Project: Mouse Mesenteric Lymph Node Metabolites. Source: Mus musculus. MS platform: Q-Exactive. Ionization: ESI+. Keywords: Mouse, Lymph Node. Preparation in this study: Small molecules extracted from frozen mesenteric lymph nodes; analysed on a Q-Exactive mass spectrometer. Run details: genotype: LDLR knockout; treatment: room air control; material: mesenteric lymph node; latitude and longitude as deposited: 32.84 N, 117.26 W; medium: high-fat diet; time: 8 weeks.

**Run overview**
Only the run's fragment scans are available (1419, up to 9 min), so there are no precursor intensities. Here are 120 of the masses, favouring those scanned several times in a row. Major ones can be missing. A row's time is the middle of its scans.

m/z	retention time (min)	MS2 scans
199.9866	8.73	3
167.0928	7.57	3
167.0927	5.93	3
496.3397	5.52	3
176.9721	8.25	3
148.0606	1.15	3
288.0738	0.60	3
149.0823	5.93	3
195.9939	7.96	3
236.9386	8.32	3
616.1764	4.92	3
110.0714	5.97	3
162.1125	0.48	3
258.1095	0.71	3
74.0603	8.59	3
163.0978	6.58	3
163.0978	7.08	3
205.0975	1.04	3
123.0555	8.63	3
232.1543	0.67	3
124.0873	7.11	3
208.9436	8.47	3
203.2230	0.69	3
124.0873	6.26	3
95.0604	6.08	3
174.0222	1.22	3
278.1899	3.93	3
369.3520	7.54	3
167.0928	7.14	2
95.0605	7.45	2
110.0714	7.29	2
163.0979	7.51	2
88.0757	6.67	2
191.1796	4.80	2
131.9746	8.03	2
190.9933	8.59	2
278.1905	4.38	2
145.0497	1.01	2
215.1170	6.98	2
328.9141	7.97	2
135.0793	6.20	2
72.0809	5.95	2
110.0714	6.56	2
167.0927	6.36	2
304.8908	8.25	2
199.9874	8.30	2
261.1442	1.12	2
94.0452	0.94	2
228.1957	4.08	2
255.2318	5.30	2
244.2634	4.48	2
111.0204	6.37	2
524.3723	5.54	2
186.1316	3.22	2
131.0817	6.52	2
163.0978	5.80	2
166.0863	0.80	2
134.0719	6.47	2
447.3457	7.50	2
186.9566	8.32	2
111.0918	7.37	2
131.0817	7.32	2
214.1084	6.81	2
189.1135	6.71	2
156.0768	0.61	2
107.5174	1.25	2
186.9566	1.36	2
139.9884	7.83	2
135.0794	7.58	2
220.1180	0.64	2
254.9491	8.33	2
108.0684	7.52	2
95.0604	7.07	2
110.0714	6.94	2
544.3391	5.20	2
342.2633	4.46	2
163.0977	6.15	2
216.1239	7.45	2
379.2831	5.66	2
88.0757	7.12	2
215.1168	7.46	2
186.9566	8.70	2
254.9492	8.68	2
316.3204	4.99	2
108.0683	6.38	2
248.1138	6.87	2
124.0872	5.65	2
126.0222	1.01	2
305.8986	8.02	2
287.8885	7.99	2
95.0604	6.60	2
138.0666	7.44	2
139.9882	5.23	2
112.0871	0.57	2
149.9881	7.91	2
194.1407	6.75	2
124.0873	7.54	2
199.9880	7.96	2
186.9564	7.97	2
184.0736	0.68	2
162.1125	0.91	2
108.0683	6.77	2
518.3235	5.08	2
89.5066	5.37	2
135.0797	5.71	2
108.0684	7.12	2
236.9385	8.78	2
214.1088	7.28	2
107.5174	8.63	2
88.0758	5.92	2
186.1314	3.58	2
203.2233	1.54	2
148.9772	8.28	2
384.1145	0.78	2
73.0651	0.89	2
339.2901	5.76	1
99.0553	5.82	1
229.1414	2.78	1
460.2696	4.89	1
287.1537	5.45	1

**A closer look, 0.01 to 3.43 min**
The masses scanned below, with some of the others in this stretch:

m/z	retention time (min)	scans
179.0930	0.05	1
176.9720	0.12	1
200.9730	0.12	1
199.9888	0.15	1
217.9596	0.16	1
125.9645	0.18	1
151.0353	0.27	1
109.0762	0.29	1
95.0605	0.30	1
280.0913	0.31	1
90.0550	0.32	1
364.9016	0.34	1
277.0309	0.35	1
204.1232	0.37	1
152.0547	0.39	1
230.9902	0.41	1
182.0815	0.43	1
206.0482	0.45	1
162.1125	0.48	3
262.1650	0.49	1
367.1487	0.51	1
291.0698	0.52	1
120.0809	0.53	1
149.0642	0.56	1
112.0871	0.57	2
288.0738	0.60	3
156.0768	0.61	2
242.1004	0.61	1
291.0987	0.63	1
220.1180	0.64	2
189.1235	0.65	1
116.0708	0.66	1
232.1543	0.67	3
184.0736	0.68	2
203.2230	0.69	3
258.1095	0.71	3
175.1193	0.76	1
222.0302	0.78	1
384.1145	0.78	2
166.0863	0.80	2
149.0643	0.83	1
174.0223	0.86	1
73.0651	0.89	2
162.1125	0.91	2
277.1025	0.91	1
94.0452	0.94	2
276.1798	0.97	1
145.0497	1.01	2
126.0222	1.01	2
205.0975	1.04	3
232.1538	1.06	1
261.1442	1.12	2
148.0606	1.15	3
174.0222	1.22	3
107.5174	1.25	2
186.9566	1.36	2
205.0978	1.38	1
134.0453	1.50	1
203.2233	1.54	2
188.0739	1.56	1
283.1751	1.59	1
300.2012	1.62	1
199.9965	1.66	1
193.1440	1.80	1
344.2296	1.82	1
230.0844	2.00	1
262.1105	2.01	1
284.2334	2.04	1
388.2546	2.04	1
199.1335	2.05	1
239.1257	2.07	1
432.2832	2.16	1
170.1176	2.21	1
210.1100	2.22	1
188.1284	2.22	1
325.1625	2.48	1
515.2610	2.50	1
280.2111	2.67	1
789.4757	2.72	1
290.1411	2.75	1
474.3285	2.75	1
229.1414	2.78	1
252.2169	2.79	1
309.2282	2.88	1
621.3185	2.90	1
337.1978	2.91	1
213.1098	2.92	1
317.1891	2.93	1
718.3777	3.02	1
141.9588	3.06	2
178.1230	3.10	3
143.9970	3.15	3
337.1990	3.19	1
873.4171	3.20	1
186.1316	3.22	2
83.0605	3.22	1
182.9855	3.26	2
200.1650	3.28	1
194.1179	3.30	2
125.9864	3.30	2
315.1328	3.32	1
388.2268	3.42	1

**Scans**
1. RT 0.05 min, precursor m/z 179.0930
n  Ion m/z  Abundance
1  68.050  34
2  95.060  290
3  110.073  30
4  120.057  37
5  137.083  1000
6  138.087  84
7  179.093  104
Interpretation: Composition C8H11N4O+; not identified further.
Assigned peaks:
95.060 = C5H7N2+
137.083 = C6H9N4+
179.093 = C8H11N4O+ (precursor)

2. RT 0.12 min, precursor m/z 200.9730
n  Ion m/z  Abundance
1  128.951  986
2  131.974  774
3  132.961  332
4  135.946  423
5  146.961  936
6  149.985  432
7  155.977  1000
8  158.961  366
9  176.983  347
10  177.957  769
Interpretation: No confident match or formula.

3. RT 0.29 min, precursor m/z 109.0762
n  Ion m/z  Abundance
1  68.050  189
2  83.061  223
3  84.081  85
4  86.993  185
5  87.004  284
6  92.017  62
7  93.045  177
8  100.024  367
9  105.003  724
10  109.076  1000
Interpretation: Best ion formula, uncertain: C6H9N2+. This spectrum alone may not be enough to confirm it.

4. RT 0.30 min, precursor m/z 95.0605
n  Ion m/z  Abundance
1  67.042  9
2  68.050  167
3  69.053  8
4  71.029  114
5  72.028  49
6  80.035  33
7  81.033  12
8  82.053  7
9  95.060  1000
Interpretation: Ion C5H7N2+, likely [M+H]+ of C5H6N2; structure open.

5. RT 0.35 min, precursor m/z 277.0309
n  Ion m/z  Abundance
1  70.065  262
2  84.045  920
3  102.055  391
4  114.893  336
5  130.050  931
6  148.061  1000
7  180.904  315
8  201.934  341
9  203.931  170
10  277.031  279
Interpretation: Ranked ion formulas (unconfirmed): C9H13N2O4S2+ 0.21. Small ions: 70.065 C4H8N+.

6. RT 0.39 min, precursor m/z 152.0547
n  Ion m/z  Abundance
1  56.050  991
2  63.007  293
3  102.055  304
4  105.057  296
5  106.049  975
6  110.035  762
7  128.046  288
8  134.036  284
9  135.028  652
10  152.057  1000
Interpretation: Losses from the precursor: NH3 to 135.028, CH2O2 to 106.049. Small ions: 106.049 C3H8NO3+, 102.055 C4H8NO2+.

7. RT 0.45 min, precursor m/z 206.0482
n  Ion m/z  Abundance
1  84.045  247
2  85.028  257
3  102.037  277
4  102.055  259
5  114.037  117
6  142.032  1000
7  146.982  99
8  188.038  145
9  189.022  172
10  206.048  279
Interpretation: Best ion formula, uncertain: C7H12NO4S+.
Structure candidates for C7H11NO4S [M+H]+, most likely first:
O=C(O)CCC1NC(C(=O)O)CS1 (in silico), p=15%
none of these, p=85%
Assigned peaks:
84.045 = C4H6NO+
85.028 = C4H5O2+
102.037 = C4H8NS+
102.055 = C4H8NO2+
114.037 = C5H8NS+
142.032 = C6H8NOS+
188.038 = C7H10NO3S+
189.022 = C7H9O4S+
206.048 = C7H12NO4S+ (precursor)

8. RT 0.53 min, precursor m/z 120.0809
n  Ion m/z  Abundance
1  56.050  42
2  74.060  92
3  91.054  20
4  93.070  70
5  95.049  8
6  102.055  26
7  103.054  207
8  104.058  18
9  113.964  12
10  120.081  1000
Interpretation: Composition C8H10N+; not identified further.
Assigned peaks:
56.050 = C3H6N+
91.054 = C7H7+
93.070 = C7H9+
103.054 = C8H7+
120.081 = C8H10N+ (precursor)

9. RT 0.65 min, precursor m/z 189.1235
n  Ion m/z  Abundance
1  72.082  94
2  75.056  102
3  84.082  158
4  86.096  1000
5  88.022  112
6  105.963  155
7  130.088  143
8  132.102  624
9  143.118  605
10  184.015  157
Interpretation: Tentatively Gly-Ile, CCC(C)C(NC(=O)CN)C(=O)O or a related isomer (C8H16N2O3, [M+H]+). Likely class: Carboxylic acids and derivatives.
Assigned peaks:
72.082 = C4H10N+
75.056 = C2H7N2O+
84.082 = C5H10N+
86.096 = C5H12N+
132.102 = C6H14NO2+
143.118 = C7H15N2O+

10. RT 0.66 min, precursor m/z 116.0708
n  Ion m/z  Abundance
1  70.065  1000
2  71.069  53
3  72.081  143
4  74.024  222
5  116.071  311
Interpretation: Composition C5H10NO2+; not identified further. Likely class: Carboxylic acids and derivatives. May be an in-source fragment.
Assigned peaks:
70.065 = C4H8N+
72.081 = C4H10N+
74.024 = C2H4NO2+
116.071 = C5H10NO2+ (precursor)

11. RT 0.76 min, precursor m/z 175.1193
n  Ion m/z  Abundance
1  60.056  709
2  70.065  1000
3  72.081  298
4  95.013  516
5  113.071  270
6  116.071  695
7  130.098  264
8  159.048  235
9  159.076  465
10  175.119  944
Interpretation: Composition C6H15N4O2+; not identified further. Likely class: Carboxylic acids and derivatives. May be an in-source fragment.
Assigned peaks:
70.065 = C4H8N+
72.081 = C4H10N+
113.071 = C5H9N2O+
116.071 = C5H10NO2+
130.098 = C5H12N3O+
175.119 = C6H15N4O2+ (precursor)

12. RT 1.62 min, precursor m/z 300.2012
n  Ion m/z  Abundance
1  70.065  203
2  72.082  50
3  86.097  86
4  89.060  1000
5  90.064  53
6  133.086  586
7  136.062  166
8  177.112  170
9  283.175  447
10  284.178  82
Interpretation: Composition C12H30NO7+; not identified further. Likely class: Organooxygen compounds.
Assigned peaks:
89.060 = C4H9O2+
133.086 = C6H13O3+
283.175 = C12H27O7+

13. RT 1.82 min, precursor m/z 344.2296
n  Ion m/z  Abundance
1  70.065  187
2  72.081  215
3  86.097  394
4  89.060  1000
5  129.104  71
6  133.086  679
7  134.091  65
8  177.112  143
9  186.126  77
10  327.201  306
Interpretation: Composition C14H34NO8+; not identified further.
Assigned peaks:
89.060 = C4H9O2+
133.086 = C6H13O3+
177.112 = C8H17O4+
186.126 = C13H16N+
327.201 = C14H31O8+

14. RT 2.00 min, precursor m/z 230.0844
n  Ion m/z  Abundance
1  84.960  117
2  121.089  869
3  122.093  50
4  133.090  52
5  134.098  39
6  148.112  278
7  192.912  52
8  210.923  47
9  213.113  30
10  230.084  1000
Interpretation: Ion C10H16NO3S+, likely [M+H]+ of C10H15NO3S; structure open.
Structure candidates for C10H15NO3S [M+H]+, most likely first:
Cc1cccc(C)c1NCCS(=O)(=O)O (in silico), p=10%
Cc1ccc(N(C)CCS(=O)(=O)O)cc1 (in silico), p=6%
Cc1cccc(NCCS(=O)(=O)O)c1C (in silico), p=3%
none of these, p=81%
Assigned peaks:
134.098 = C9H12N+
148.112 = C10H14N+
230.084 = C10H16NO3S+ (precursor)

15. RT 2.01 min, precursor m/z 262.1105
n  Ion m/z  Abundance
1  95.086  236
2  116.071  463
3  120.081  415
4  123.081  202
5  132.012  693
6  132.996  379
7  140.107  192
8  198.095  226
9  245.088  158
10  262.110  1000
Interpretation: Ion C11H20NO4S+, likely [M+H]+ of C11H19NO4S; structure open. Likely class: Carboxylic acids and derivatives.
Structure candidates for C11H19NO4S [M+H]+, most likely first:
O=C(O)CCCCCCC1NC(C(=O)O)CS1 (in silico), p=15%
none of these, p=85%
Assigned peaks:
95.086 = C7H11+
116.071 = C5H10NO2+
120.081 = C8H10N+
123.081 = C8H11O+
132.012 = C4H6NO2S+
132.996 = C4H5O3S+
140.107 = C8H14NO+
198.095 = C10H16NOS+
262.110 = C11H20NO4S+ (precursor)

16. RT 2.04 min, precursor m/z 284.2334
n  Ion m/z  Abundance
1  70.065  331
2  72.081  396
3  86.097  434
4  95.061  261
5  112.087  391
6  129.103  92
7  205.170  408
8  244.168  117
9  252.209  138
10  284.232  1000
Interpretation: Best formula C15H29N3O2 as [M+H]+; not identified further.
Assigned peaks:
70.065 = C4H8N+
72.081 = C4H10N+
86.097 = C5H12N+
95.061 = C5H7N2+
112.087 = C5H10N3+
129.103 = C6H13N2O+
205.170 = C13H21N2+
284.232 = C15H30N3O2+ (precursor)

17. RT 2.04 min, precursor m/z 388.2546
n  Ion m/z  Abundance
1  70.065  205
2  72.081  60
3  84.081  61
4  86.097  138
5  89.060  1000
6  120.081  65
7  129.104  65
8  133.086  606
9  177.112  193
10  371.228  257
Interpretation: Composition C16H38NO9+; not identified further. Likely class: Organooxygen compounds.
Assigned peaks:
89.060 = C4H9O2+
133.086 = C6H13O3+
177.112 = C8H17O4+
371.228 = C16H35O9+

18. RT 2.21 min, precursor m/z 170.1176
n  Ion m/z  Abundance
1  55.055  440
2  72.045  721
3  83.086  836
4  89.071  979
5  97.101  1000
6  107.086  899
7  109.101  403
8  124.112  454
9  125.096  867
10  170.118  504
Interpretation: Composition C9H16NO2+; not identified further.
Assigned peaks:
55.055 = C4H7+
72.045 = C3H6NO+
83.086 = C6H11+
97.101 = C7H13+
107.086 = C8H11+
109.101 = C8H13+
124.112 = C8H14N+
125.096 = C8H13O+
170.118 = C9H16NO2+ (precursor)

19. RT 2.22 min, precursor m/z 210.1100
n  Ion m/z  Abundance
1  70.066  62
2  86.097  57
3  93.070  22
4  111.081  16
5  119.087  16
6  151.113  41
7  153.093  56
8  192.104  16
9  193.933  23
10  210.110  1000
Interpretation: Ion C9H17NNaO3+, likely [M+Na]+ of C9H17NO3; structure open. Likely class: Fatty Acyls. Another ion of the same compound would help confirm this.
Assigned peaks:
70.066 = C4H8N+
86.097 = C5H12N+
93.070 = C7H9+
111.081 = C7H11O+
119.087 = C9H11+
210.110 = C9H17NNaO3+ (precursor)

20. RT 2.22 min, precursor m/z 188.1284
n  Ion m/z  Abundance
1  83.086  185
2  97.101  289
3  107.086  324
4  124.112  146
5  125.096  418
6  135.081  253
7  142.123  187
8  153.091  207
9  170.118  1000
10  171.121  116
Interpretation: Elutes with scan 19, and together they fit one molecule, C9H17NO3, as [M+Na]+ there and [M+H]+ here. [M+H]+ of C9H17NO3; best candidate, uncertain: 9-amino-9-oxononanoic acid, NC(=O)CCCCCCCC(=O)O. Likely class: Fatty Acyls.
Structure candidates for C9H17NO3 [M+H]+, most likely first:
9-amino-9-oxononanoic acid, NC(=O)CCCCCCCC(=O)O, p=52%
8-amino-7-oxononanoic acid, CC(N)C(=O)CCCCCC(=O)O, p=7%
8-amino-2-methyl-8-oxooctanoic acid, CC(CCCCCC(N)=O)C(=O)O, p=5%
none of these, p=36%
Assigned peaks:
83.086 = C6H11+
97.101 = C7H13+
107.086 = C8H11+
124.112 = C8H14N+
125.096 = C8H13O+
135.081 = C9H11O+
142.123 = C8H16NO+
153.091 = C9H13O2+
170.118 = C9H16NO2+

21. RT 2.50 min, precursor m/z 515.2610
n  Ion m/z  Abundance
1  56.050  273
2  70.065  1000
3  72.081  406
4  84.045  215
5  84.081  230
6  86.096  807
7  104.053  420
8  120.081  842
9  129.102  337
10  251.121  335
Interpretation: Small ions: 120.081 C8H10N+, 86.096 C5H12N+, 84.081 C5H10N+, 84.045 C4H6NO+, 72.081 C4H10N+, 70.065 C4H8N+, 56.050 C3H6N+.

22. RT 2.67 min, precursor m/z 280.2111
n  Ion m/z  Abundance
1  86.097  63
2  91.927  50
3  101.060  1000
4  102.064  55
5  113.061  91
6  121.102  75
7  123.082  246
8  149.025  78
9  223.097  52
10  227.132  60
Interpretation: Ion C13H30NO5+, likely [M+NH4]+ of C13H26O5; structure open.
Assigned peaks:
101.060 = C5H9O2+
113.061 = C6H9O2+
121.102 = C9H13+

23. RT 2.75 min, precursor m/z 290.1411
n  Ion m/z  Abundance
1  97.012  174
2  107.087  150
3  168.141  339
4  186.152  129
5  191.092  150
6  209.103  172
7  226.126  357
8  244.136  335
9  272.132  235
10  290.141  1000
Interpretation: Ion C13H24NO4S+, likely [M+H]+ of C13H23NO4S; structure open. Likely class: Carboxylic acids and derivatives.
Structure candidates for C13H23NO4S [M+H]+, most likely first:
O=C(O)CCCCCCCCC1NC(C(=O)O)CS1 (in silico), p=18%
none of these, p=82%
Assigned peaks:
97.012 = C5H5S+
107.087 = C8H11+
226.126 = C12H20NOS+
244.136 = C12H22NO2S+
272.132 = C13H22NO3S+
290.141 = C13H24NO4S+ (precursor)

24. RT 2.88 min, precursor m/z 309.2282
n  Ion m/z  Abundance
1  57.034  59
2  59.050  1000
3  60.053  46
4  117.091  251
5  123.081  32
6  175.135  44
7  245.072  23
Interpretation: Ion C15H33O6+, likely [M+H]+ of C15H32O6; structure open. Likely class: Organooxygen compounds.
Structure candidates for C15H32O6 [M+H]+, most likely first:
PPG (5), CC(O)COC(C)COC(C)COC(C)COC(C)CO, p=28%
CC(O)COCC(C)OC(C)COCC(C)OC(C)CO, p=8%
CC(O)COC(C)COCC(C)OCC(C)OCC(C)O, p=4%
OCCCOCCCOCCCOCCCOCCCO, p=3%
none of these, p=57%
Assigned peaks:
57.034 = C3H5O+
59.050 = C3H7O+
117.091 = C6H13O2+

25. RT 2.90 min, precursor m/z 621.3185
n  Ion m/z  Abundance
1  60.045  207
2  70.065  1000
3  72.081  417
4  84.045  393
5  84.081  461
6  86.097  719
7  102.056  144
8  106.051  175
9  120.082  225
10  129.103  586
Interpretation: Small ions: 102.056 C4H8NO2+, 86.097 C5H12N+, 84.081 C5H10N+, 84.045 C4H6NO+, 72.081 C4H10N+, 70.065 C4H8N+, 60.045 C2H6NO+.

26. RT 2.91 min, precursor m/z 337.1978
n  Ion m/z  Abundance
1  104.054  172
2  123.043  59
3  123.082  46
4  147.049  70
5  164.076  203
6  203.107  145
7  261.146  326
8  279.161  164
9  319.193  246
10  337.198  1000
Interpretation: Best ion formula, uncertain: C17H30NaO5+. Another ion of the same compound would help confirm this.

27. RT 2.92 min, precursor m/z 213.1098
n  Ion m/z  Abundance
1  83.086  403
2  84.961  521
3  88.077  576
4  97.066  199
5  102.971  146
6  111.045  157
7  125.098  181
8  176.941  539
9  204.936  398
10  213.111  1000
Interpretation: Small ions: 83.086 C6H11+.

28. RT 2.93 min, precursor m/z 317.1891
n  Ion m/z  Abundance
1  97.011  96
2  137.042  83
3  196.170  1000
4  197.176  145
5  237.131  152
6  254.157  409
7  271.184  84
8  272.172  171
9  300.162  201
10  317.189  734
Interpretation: Ion C15H29N2O3S+, likely [M+H]+ of C15H28N2O3S; structure open.
Assigned peaks:
97.011 = C5H5S+
137.042 = C8H9S+
196.170 = C12H22NO+
237.131 = C14H21OS+
254.157 = C14H24NOS+
271.184 = C14H27N2OS+
300.162 = C15H26NO3S+
317.189 = C15H29N2O3S+ (precursor)

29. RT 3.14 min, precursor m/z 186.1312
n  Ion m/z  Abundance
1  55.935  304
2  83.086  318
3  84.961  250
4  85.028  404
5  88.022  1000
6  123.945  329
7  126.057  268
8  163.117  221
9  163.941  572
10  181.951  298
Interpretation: Best ion formula, uncertain: C10H20NS+. Some main peaks are unassigned, so the spectrum may be mixed.

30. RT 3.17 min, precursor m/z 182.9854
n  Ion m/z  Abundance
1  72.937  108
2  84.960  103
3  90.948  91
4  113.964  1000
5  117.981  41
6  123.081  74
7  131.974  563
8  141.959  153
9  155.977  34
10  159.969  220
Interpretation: Reads as inorganic or metal-containing ion.

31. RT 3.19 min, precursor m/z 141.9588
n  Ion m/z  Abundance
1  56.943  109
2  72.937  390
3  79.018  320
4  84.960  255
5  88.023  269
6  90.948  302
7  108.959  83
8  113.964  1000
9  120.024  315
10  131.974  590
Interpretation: Reads as inorganic or metal-containing ion.

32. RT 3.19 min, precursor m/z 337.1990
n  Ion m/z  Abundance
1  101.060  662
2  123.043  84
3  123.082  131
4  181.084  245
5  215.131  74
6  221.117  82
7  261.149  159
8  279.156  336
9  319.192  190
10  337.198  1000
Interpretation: Ranked ion formulas (unconfirmed): C17H30NaO5+ 0.17. Small ions: 123.082 C8H11O+.

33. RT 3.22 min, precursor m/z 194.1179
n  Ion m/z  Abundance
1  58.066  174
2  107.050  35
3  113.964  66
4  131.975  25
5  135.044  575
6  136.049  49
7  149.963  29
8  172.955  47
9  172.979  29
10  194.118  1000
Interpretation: Ion C11H16NO2+, likely [M+H]+ of C11H15NO2; structure open. A better scan would help confirm this.
Assigned peaks:
58.066 = C3H8N+
107.050 = C7H7O+
135.044 = C8H7O2+
194.118 = C11H16NO2+ (precursor)

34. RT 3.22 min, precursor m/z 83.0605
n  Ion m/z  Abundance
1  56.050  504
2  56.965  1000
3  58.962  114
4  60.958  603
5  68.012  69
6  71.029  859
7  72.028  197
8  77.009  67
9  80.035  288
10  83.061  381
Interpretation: Losses from the precursor: HCN to 56.050. Small ions: 56.050 C3H6N+.

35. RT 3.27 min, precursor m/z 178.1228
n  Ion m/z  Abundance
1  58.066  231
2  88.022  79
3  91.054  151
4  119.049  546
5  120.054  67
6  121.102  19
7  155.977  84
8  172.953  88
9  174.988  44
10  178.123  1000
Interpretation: Composition C11H16NO+; not identified further. A better scan would help confirm this.
Structure candidates for C11H16NO [M]+, most likely first:
(2-formylphenyl)methyl-trimethylazanium, C[N+](C)(C)Cc1ccccc1C=O, p=25%
(3-formylphenyl)methyl-trimethylazanium, C[N+](C)(C)Cc1cccc(C=O)c1, p=20%
trimethyl(phenacyl)azanium, C[N+](C)(C)CC(=O)c1ccccc1, p=9%
none of these, p=46%
Assigned peaks:
58.066 = C3H8N+
91.054 = C7H7+
119.049 = C8H7O+
178.123 = C11H16NO+ (precursor)

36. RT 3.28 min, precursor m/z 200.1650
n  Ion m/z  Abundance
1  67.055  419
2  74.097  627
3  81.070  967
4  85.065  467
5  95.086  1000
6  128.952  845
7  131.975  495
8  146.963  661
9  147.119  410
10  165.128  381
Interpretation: Composition C11H22NO2+; not identified further.
Structure candidates for C11H21NO2 [M+H]+, most likely first:
10-oxoundecanamide, CC(=O)CCCCCCCCC(N)=O, p=15%
11-oxoundecanamide, NC(=O)CCCCCCCCCC=O, p=8%
none of these, p=77%
Assigned peaks:
67.055 = C5H7+
74.097 = C4H12N+
81.070 = C6H9+
85.065 = C5H9O+
95.086 = C7H11+
165.128 = C11H17O+

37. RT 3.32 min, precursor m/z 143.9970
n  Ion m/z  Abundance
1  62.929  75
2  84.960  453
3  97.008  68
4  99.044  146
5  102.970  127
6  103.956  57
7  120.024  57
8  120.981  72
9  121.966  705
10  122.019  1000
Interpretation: Reads as inorganic or metal-containing ion. A better scan would help confirm this.

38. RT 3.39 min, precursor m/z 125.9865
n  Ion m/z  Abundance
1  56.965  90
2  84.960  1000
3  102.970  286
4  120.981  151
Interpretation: Probably not a sample metabolite as such: calcium adduct ion, CaC3H4NO2+.

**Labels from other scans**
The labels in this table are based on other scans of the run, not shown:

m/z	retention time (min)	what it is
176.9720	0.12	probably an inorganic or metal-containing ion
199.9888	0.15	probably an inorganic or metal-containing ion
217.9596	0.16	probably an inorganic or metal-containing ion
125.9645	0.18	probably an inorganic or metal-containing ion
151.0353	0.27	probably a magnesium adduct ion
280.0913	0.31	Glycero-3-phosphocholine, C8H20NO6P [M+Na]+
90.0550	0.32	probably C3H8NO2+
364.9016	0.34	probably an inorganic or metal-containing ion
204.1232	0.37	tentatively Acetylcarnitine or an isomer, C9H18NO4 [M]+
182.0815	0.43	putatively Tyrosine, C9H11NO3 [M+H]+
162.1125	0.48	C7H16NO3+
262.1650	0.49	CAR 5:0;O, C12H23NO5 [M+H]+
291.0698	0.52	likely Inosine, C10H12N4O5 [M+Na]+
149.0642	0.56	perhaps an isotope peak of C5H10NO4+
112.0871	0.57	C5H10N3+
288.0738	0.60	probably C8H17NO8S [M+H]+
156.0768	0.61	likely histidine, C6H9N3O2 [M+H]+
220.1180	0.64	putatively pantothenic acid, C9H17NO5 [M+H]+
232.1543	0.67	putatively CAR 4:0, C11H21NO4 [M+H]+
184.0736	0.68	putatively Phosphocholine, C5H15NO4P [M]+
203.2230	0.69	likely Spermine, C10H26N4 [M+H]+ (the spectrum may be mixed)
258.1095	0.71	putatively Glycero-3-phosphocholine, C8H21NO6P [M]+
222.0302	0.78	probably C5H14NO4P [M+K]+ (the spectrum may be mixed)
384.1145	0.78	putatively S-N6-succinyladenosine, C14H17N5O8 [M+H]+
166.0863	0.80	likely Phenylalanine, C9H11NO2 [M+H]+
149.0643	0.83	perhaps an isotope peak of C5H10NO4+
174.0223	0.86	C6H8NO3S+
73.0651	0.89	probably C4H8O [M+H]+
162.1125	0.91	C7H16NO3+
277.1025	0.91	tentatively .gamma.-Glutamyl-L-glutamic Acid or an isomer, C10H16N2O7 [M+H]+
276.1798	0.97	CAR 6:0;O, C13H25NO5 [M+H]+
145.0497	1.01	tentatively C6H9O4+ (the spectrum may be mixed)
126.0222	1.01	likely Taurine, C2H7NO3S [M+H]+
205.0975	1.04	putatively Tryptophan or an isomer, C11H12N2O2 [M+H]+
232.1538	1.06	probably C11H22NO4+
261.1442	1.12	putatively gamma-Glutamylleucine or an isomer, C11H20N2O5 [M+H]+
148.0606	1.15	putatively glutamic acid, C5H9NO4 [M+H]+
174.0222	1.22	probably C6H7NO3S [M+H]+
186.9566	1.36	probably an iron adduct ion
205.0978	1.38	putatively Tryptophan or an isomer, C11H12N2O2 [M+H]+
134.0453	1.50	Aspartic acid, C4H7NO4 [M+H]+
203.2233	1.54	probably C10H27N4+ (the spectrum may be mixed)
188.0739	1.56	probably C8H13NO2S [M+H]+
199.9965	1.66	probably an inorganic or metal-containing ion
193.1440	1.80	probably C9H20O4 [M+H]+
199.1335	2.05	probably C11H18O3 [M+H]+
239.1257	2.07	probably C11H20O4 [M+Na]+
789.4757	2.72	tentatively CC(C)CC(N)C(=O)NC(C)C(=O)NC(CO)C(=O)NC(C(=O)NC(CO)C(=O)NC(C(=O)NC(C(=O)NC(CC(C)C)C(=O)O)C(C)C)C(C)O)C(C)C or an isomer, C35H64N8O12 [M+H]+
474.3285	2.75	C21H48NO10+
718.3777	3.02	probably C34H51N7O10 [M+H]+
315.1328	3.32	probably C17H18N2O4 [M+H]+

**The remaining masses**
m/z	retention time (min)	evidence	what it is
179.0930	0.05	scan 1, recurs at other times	C8H11N4O+ (perhaps background, or a peak's tail)
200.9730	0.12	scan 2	unassigned
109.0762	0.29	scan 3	tentatively C6H9N2+
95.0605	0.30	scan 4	probably C5H6N2 [M+H]+
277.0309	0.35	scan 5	unassigned
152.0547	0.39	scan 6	unassigned
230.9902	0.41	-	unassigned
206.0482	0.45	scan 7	tentatively C7H12NO4S+
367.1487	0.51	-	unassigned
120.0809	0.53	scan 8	C8H10N+
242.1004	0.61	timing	probably [M+Na]+ of the molecule that gives 220.1180 (putatively pantothenic acid)
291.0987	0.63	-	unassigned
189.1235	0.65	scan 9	tentatively Gly-Ile or an isomer, C8H16N2O3 [M+H]+
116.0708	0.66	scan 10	C5H10NO2+
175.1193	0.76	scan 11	C6H15N4O2+
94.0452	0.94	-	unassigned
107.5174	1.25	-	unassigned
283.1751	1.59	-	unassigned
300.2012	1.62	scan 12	C12H30NO7+
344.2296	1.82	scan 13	C14H34NO8+
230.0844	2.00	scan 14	probably C10H15NO3S [M+H]+
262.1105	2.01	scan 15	probably C11H19NO4S [M+H]+
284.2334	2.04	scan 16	probably C15H29N3O2 [M+H]+
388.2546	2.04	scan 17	C16H38NO9+
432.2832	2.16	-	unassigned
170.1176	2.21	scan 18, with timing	probably [M+H-H2O]+ of the molecule that gives 188.1284 (tentatively 9-amino-9-oxononanoic acid)
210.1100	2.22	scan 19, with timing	probably [M+Na]+ of the molecule that gives 188.1284 (tentatively 9-amino-9-oxononanoic acid)
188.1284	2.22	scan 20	tentatively 9-amino-9-oxononanoic acid, C9H17NO3 [M+H]+
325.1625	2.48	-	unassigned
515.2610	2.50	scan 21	unassigned
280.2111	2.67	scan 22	probably C13H26O5 [M+NH4]+
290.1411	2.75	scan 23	probably C13H23NO4S [M+H]+
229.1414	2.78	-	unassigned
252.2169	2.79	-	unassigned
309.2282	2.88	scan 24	probably C15H32O6 [M+H]+
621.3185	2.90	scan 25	unassigned
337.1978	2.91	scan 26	tentatively C17H30NaO5+
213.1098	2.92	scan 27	unassigned
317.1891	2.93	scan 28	probably C15H28N2O3S [M+H]+
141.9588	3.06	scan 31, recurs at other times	probably an inorganic or metal-containing ion (perhaps background, or a peak's tail)
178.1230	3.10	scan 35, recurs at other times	probably C11H16NO+ (perhaps background, or a peak's tail)
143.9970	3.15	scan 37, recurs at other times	probably an inorganic or metal-containing ion (perhaps background, or a peak's tail)
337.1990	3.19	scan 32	unassigned
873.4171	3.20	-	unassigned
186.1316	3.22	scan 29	tentatively C10H20NS+ (the spectrum may be mixed)
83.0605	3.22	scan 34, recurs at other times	unassigned (perhaps background, or a peak's tail)
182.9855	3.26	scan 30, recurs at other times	probably an inorganic or metal-containing ion (perhaps background, or a peak's tail)
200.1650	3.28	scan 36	C11H22NO2+
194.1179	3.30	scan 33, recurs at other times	probably C11H15NO2 [M+H]+ (perhaps background, or a peak's tail)
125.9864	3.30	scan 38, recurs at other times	probably a calcium adduct ion (perhaps background, or a peak's tail)
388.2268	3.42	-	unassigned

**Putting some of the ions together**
- At 0.64 min, 2 masses probably come from one molecule, putatively pantothenic acid (C9H17NO5): 220.1180 [M+H]+ and 242.1004 [M+Na]+.
- At 2.22 min, 3 masses probably come from one molecule, tentatively 9-amino-9-oxononanoic acid (C9H17NO3): 188.1284 [M+H]+, 210.1100 [M+Na]+ and 170.1176 [M+H-H2O]+.